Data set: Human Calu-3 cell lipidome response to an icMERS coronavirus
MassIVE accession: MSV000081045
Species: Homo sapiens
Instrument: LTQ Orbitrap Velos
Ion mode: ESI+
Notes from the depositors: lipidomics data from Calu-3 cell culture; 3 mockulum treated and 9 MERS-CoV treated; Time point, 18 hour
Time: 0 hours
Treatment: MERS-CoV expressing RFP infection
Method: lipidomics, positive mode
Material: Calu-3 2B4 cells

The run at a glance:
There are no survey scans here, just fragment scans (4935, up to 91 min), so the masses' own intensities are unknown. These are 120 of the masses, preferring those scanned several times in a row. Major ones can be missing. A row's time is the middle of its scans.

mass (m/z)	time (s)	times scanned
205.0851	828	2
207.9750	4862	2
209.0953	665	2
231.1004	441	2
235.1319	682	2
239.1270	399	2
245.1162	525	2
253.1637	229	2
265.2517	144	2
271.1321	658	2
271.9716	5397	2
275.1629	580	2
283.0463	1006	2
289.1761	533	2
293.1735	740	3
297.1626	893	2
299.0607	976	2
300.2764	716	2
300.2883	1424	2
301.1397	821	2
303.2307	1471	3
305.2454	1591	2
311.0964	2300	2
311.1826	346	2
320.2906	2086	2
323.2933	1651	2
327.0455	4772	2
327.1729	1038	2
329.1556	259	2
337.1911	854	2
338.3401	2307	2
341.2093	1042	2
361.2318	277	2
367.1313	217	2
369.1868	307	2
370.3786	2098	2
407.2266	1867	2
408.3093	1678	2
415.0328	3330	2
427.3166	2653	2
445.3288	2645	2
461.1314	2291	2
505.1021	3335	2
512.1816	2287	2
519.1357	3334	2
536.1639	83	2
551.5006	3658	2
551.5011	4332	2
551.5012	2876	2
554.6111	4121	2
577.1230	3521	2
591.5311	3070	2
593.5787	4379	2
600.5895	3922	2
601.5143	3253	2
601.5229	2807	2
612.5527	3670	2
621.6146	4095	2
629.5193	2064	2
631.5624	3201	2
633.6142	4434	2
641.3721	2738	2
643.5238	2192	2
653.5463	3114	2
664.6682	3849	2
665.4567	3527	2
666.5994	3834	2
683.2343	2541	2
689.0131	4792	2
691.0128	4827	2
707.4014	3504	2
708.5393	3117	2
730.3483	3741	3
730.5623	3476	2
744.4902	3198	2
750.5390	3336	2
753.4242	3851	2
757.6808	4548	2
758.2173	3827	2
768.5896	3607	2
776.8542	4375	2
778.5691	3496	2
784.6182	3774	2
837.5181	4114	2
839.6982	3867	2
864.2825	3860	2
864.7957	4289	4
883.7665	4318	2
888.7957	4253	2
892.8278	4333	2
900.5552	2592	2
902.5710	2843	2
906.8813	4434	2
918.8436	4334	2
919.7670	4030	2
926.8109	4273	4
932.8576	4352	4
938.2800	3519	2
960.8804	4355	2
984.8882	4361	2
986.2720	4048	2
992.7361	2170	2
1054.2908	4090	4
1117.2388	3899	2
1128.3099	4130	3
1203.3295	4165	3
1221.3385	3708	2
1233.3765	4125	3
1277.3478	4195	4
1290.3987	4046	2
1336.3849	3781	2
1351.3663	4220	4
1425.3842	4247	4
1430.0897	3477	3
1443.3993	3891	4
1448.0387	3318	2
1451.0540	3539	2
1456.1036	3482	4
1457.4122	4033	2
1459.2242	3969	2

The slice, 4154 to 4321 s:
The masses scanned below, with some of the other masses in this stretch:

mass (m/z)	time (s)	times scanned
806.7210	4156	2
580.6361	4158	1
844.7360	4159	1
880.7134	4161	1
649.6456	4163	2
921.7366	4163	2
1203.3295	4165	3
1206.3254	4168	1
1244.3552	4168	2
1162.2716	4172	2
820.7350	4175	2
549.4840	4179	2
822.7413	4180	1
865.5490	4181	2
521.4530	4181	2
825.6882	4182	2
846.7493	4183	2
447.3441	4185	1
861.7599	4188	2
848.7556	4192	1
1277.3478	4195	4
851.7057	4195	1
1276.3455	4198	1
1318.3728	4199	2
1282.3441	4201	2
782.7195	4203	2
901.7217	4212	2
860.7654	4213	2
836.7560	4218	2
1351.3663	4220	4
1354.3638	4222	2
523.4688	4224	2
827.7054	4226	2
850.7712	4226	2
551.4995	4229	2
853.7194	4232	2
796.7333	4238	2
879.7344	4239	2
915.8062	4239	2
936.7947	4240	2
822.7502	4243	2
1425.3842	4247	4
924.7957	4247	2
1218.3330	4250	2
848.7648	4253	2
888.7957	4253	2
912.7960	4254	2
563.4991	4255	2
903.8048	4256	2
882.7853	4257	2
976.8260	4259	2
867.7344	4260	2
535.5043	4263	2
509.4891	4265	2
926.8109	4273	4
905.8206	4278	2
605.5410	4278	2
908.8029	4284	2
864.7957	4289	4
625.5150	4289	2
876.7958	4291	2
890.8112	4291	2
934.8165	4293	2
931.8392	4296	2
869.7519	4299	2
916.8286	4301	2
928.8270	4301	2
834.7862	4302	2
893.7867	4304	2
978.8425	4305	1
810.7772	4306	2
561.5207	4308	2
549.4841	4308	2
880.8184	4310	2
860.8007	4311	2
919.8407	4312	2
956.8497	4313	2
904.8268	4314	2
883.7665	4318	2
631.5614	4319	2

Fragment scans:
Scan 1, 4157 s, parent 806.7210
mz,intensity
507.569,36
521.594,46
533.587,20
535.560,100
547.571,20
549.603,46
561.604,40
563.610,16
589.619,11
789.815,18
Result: Tentative composition C50H96NO6+. This scan alone may not settle the call.

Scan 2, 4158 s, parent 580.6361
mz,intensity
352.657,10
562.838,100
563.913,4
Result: Tentative composition C39H82NO+.

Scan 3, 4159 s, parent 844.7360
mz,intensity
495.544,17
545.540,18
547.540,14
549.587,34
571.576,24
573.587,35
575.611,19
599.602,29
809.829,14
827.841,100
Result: Tentative composition C53H98NO6+.

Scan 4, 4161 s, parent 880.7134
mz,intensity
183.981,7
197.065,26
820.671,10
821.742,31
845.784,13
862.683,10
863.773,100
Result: Tentative composition C52H99NO7P+. This scan alone may not settle the call. Much of the strong signal is not assigned to this ion.

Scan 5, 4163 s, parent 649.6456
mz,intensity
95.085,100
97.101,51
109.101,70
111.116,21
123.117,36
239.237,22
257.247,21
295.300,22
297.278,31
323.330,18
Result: Tentative composition C43H85O3+. Another ion of the same compound would help confirm this.
Assigned peaks:
95.085: C7H11+
97.101: C7H13+
109.101: C8H13+
111.116: C8H15+
123.117: C9H15+
239.237: C16H31O+
257.247: C16H33O2+
295.300: C20H39O+
297.278: C19H37O2+
323.330: C22H43O+

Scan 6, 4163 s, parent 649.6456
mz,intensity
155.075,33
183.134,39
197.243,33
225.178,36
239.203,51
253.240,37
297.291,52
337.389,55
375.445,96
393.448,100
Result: Tentative composition C43H85O3+. Another ion of the same compound would help confirm this. Much of the strong signal is not assigned to this ion.

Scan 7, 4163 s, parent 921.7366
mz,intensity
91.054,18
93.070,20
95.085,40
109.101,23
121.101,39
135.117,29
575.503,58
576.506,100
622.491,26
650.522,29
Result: Tentative composition C54H102N2O7P+. Another ion of the same compound would help confirm this.
Assigned peaks:
91.054: C7H7+
93.070: C7H9+
95.085: C7H11+
109.101: C8H13+
121.101: C9H13+
135.117: C10H15+

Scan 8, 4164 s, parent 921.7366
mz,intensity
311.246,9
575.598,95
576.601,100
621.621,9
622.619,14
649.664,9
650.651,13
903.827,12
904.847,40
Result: Tentative composition C54H102N2O7P+. Another ion of the same compound would help confirm this.

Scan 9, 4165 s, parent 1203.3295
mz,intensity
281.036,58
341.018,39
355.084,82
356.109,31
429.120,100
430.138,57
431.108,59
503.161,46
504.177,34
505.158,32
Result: Likely siloxane background ion. This scan alone may not settle the call.

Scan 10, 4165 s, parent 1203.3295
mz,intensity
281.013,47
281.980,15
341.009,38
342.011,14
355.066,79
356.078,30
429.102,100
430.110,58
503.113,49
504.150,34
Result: Likely siloxane background ion. This scan alone may not settle the call.

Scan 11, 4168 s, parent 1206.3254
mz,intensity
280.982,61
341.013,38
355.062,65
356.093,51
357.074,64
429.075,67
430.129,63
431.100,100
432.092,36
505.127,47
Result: Likely siloxane background ion. This scan alone may not settle the call.

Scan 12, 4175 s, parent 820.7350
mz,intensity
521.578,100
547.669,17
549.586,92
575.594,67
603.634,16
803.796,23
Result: The ion is C51H98NO6+. This scan alone may not settle the call.

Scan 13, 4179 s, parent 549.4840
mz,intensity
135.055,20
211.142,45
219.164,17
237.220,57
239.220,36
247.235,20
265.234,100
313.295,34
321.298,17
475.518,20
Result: The ion is C35H65O4+. This scan alone may not settle the call.

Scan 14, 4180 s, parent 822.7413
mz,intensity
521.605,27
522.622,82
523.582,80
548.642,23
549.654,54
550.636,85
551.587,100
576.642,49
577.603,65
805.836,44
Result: Tentative composition C51H98NO6+. The selected precursor is its M+2 isotope peak.

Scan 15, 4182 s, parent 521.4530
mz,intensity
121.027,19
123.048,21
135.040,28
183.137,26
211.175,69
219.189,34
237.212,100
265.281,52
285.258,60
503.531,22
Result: The ion is C33H61O4+. This scan alone may not settle the call.

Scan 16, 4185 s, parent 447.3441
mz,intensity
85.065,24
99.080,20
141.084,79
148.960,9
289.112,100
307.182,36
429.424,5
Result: Tentative composition C28H47O4+. This scan alone may not settle the call. Much of the strong signal is not assigned to this ion.

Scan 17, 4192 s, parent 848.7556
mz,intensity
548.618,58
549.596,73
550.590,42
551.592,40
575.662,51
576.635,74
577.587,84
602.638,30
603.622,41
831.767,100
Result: Tentative composition C53H100NO6+. The selected precursor is its M+2 isotope peak.

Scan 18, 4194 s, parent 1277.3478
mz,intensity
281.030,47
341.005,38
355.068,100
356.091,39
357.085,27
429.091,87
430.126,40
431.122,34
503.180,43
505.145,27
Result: Likely siloxane background ion. This scan alone may not settle the call.

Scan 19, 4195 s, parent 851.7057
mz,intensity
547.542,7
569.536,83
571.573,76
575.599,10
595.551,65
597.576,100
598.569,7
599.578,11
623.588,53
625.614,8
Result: Tentative composition C53H96NaO6+. This scan alone may not settle the call.

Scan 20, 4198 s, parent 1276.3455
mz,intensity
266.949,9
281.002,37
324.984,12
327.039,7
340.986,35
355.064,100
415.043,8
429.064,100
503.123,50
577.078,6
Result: Likely siloxane background ion. This scan alone may not settle the call.

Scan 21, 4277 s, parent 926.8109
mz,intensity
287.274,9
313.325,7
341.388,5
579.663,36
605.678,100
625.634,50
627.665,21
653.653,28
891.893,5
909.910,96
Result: The ion is C59H108NO6+. This scan alone may not settle the call.

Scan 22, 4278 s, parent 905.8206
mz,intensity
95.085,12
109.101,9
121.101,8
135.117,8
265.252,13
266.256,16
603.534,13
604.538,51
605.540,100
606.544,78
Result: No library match. No confident formula. By mass alone: 135.117 C10H15+, 121.101 C9H13+, 109.101 C8H13+, 95.085 C7H11+.

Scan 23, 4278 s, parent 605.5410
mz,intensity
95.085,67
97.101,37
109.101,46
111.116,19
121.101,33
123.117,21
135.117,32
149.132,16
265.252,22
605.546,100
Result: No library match. Ranked ion formulas (unconfirmed): C34H73N2O6+ 0.29. By mass alone: 149.132 C11H17+, 135.117 C10H15+, 123.117 C9H15+, 121.101 C9H13+, 111.116 C8H15+, 109.101 C8H13+, 97.101 C7H13+, 95.085 C7H11+.

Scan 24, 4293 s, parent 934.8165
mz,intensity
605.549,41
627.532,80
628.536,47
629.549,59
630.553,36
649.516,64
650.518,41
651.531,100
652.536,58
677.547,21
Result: Tentative composition C61H108NO5+.
Assigned peaks:
605.549: C39H73O4+
627.532: C41H71O4+
629.549: C41H73O4+
649.516: C43H69O4+
651.531: C43H71O4+
677.547: C45H73O4+

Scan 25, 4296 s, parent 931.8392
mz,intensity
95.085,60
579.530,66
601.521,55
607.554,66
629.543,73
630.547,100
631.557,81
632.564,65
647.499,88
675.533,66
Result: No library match. No confident formula. By mass alone: 95.085 C7H11+.

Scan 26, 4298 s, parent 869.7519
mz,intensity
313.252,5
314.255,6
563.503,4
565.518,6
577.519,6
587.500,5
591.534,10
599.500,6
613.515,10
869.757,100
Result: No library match. No confident formula.

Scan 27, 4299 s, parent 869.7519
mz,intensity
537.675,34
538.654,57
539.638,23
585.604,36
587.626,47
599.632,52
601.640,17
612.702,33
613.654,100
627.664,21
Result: The ion is C54H102NaO6+. This scan alone may not settle the call.

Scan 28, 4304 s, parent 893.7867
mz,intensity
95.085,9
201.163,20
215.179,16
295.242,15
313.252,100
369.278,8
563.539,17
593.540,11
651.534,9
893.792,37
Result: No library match. No confident formula. By mass alone: 95.085 C7H11+.

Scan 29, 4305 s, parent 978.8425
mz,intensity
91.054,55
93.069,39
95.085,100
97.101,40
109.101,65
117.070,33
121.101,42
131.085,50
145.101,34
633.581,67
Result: Likely formula C63H108O6 ([M+NH4]+, ion C63H112NO6+). Likely class: Glycerolipids.
Assigned peaks:
91.054: C7H7+
93.069: C7H9+
95.085: C7H11+
97.101: C7H13+
109.101: C8H13+
117.070: C9H9+
121.101: C9H13+
131.085: C10H11+
145.101: C11H13+
633.581: C41H77O4+

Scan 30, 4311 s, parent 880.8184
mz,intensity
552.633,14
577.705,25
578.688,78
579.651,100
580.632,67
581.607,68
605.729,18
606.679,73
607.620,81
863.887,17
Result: Tentative composition C55H108NO6+. The selected precursor is its M+2 isotope peak.

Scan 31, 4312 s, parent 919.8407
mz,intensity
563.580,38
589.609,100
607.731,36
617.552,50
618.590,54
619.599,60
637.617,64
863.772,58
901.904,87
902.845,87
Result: Tentative composition C57H111N2O6+. Another ion of the same compound would help confirm this.

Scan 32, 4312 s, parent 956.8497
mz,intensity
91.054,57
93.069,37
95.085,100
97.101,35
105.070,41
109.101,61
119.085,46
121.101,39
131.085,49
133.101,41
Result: Tentative composition C61H112NO6+.

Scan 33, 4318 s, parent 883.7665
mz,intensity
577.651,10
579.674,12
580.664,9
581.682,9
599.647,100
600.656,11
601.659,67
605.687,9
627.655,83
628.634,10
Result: The ion is C55H104NaO6+. This scan alone may not settle the call.

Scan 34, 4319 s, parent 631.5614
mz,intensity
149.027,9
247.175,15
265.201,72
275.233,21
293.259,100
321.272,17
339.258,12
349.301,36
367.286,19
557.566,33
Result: The ion is C41H75O4+. This scan alone may not settle the call.

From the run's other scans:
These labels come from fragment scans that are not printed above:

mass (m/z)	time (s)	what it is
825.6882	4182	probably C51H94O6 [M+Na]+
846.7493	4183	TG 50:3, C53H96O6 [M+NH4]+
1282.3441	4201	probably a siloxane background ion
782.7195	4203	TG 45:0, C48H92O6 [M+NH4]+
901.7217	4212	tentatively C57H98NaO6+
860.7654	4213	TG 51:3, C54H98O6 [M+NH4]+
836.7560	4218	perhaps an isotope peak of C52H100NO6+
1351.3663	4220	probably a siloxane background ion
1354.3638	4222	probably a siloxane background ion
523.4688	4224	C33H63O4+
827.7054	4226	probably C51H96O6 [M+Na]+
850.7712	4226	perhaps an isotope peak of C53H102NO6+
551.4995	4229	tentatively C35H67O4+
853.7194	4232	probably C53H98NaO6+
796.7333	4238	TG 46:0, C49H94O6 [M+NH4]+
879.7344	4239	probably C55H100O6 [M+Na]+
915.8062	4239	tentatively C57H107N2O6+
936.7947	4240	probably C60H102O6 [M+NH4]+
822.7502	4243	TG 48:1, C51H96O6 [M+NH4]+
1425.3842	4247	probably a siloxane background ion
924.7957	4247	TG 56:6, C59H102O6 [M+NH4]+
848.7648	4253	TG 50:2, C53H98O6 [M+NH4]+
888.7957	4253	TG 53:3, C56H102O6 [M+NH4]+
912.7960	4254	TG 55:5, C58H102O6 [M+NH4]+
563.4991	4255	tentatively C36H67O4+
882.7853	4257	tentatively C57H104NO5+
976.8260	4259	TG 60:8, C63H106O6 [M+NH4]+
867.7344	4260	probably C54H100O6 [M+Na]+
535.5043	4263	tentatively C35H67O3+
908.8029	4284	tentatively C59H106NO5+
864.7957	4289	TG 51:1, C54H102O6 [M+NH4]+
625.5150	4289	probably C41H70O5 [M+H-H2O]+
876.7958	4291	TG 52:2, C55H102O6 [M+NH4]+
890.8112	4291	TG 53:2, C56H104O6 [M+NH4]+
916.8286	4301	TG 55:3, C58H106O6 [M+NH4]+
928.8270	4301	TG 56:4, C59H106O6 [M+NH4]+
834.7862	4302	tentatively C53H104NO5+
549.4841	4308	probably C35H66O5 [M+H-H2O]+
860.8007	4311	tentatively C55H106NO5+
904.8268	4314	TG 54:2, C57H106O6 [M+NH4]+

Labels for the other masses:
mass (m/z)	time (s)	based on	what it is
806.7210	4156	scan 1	tentatively C50H96NO6+
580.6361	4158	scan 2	tentatively C39H82NO+
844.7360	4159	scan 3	tentatively C53H98NO6+
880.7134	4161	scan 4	tentatively C52H99NO7P+ (the spectrum may be mixed)
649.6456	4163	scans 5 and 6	tentatively C43H85O3+
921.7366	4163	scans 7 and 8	tentatively C54H102N2O7P+
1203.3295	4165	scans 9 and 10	probably a siloxane background ion
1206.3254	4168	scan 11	probably a siloxane background ion
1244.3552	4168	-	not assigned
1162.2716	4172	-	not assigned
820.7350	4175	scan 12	probably C51H98NO6+
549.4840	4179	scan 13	probably C35H65O4+
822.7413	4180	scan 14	perhaps an isotope peak of C51H98NO6+
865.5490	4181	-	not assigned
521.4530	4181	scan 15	probably C33H61O4+
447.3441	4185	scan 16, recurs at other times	tentatively C28H47O4+ (the spectrum may be mixed) (perhaps background, or a peak's tail)
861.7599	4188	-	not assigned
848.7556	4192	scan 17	perhaps an isotope peak of C53H100NO6+
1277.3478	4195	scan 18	probably a siloxane background ion
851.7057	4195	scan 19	tentatively C53H96NaO6+
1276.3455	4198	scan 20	probably a siloxane background ion
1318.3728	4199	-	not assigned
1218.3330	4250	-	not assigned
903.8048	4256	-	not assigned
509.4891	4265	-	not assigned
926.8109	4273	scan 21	probably C59H108NO6+
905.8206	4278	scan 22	not assigned
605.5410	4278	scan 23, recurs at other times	not assigned (perhaps background, or a peak's tail)
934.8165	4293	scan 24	tentatively C61H108NO5+
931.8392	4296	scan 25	not assigned
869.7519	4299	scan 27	probably C54H102NaO6+
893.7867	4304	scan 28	not assigned
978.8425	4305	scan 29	probably C63H108O6 [M+NH4]+
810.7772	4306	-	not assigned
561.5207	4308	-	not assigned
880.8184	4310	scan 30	perhaps an isotope peak of C55H108NO6+
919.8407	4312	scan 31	tentatively C57H111N2O6+
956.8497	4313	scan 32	perhaps an isotope peak of C61H112NO6+
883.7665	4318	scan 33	probably C55H104NaO6+
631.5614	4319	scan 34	probably C41H75O4+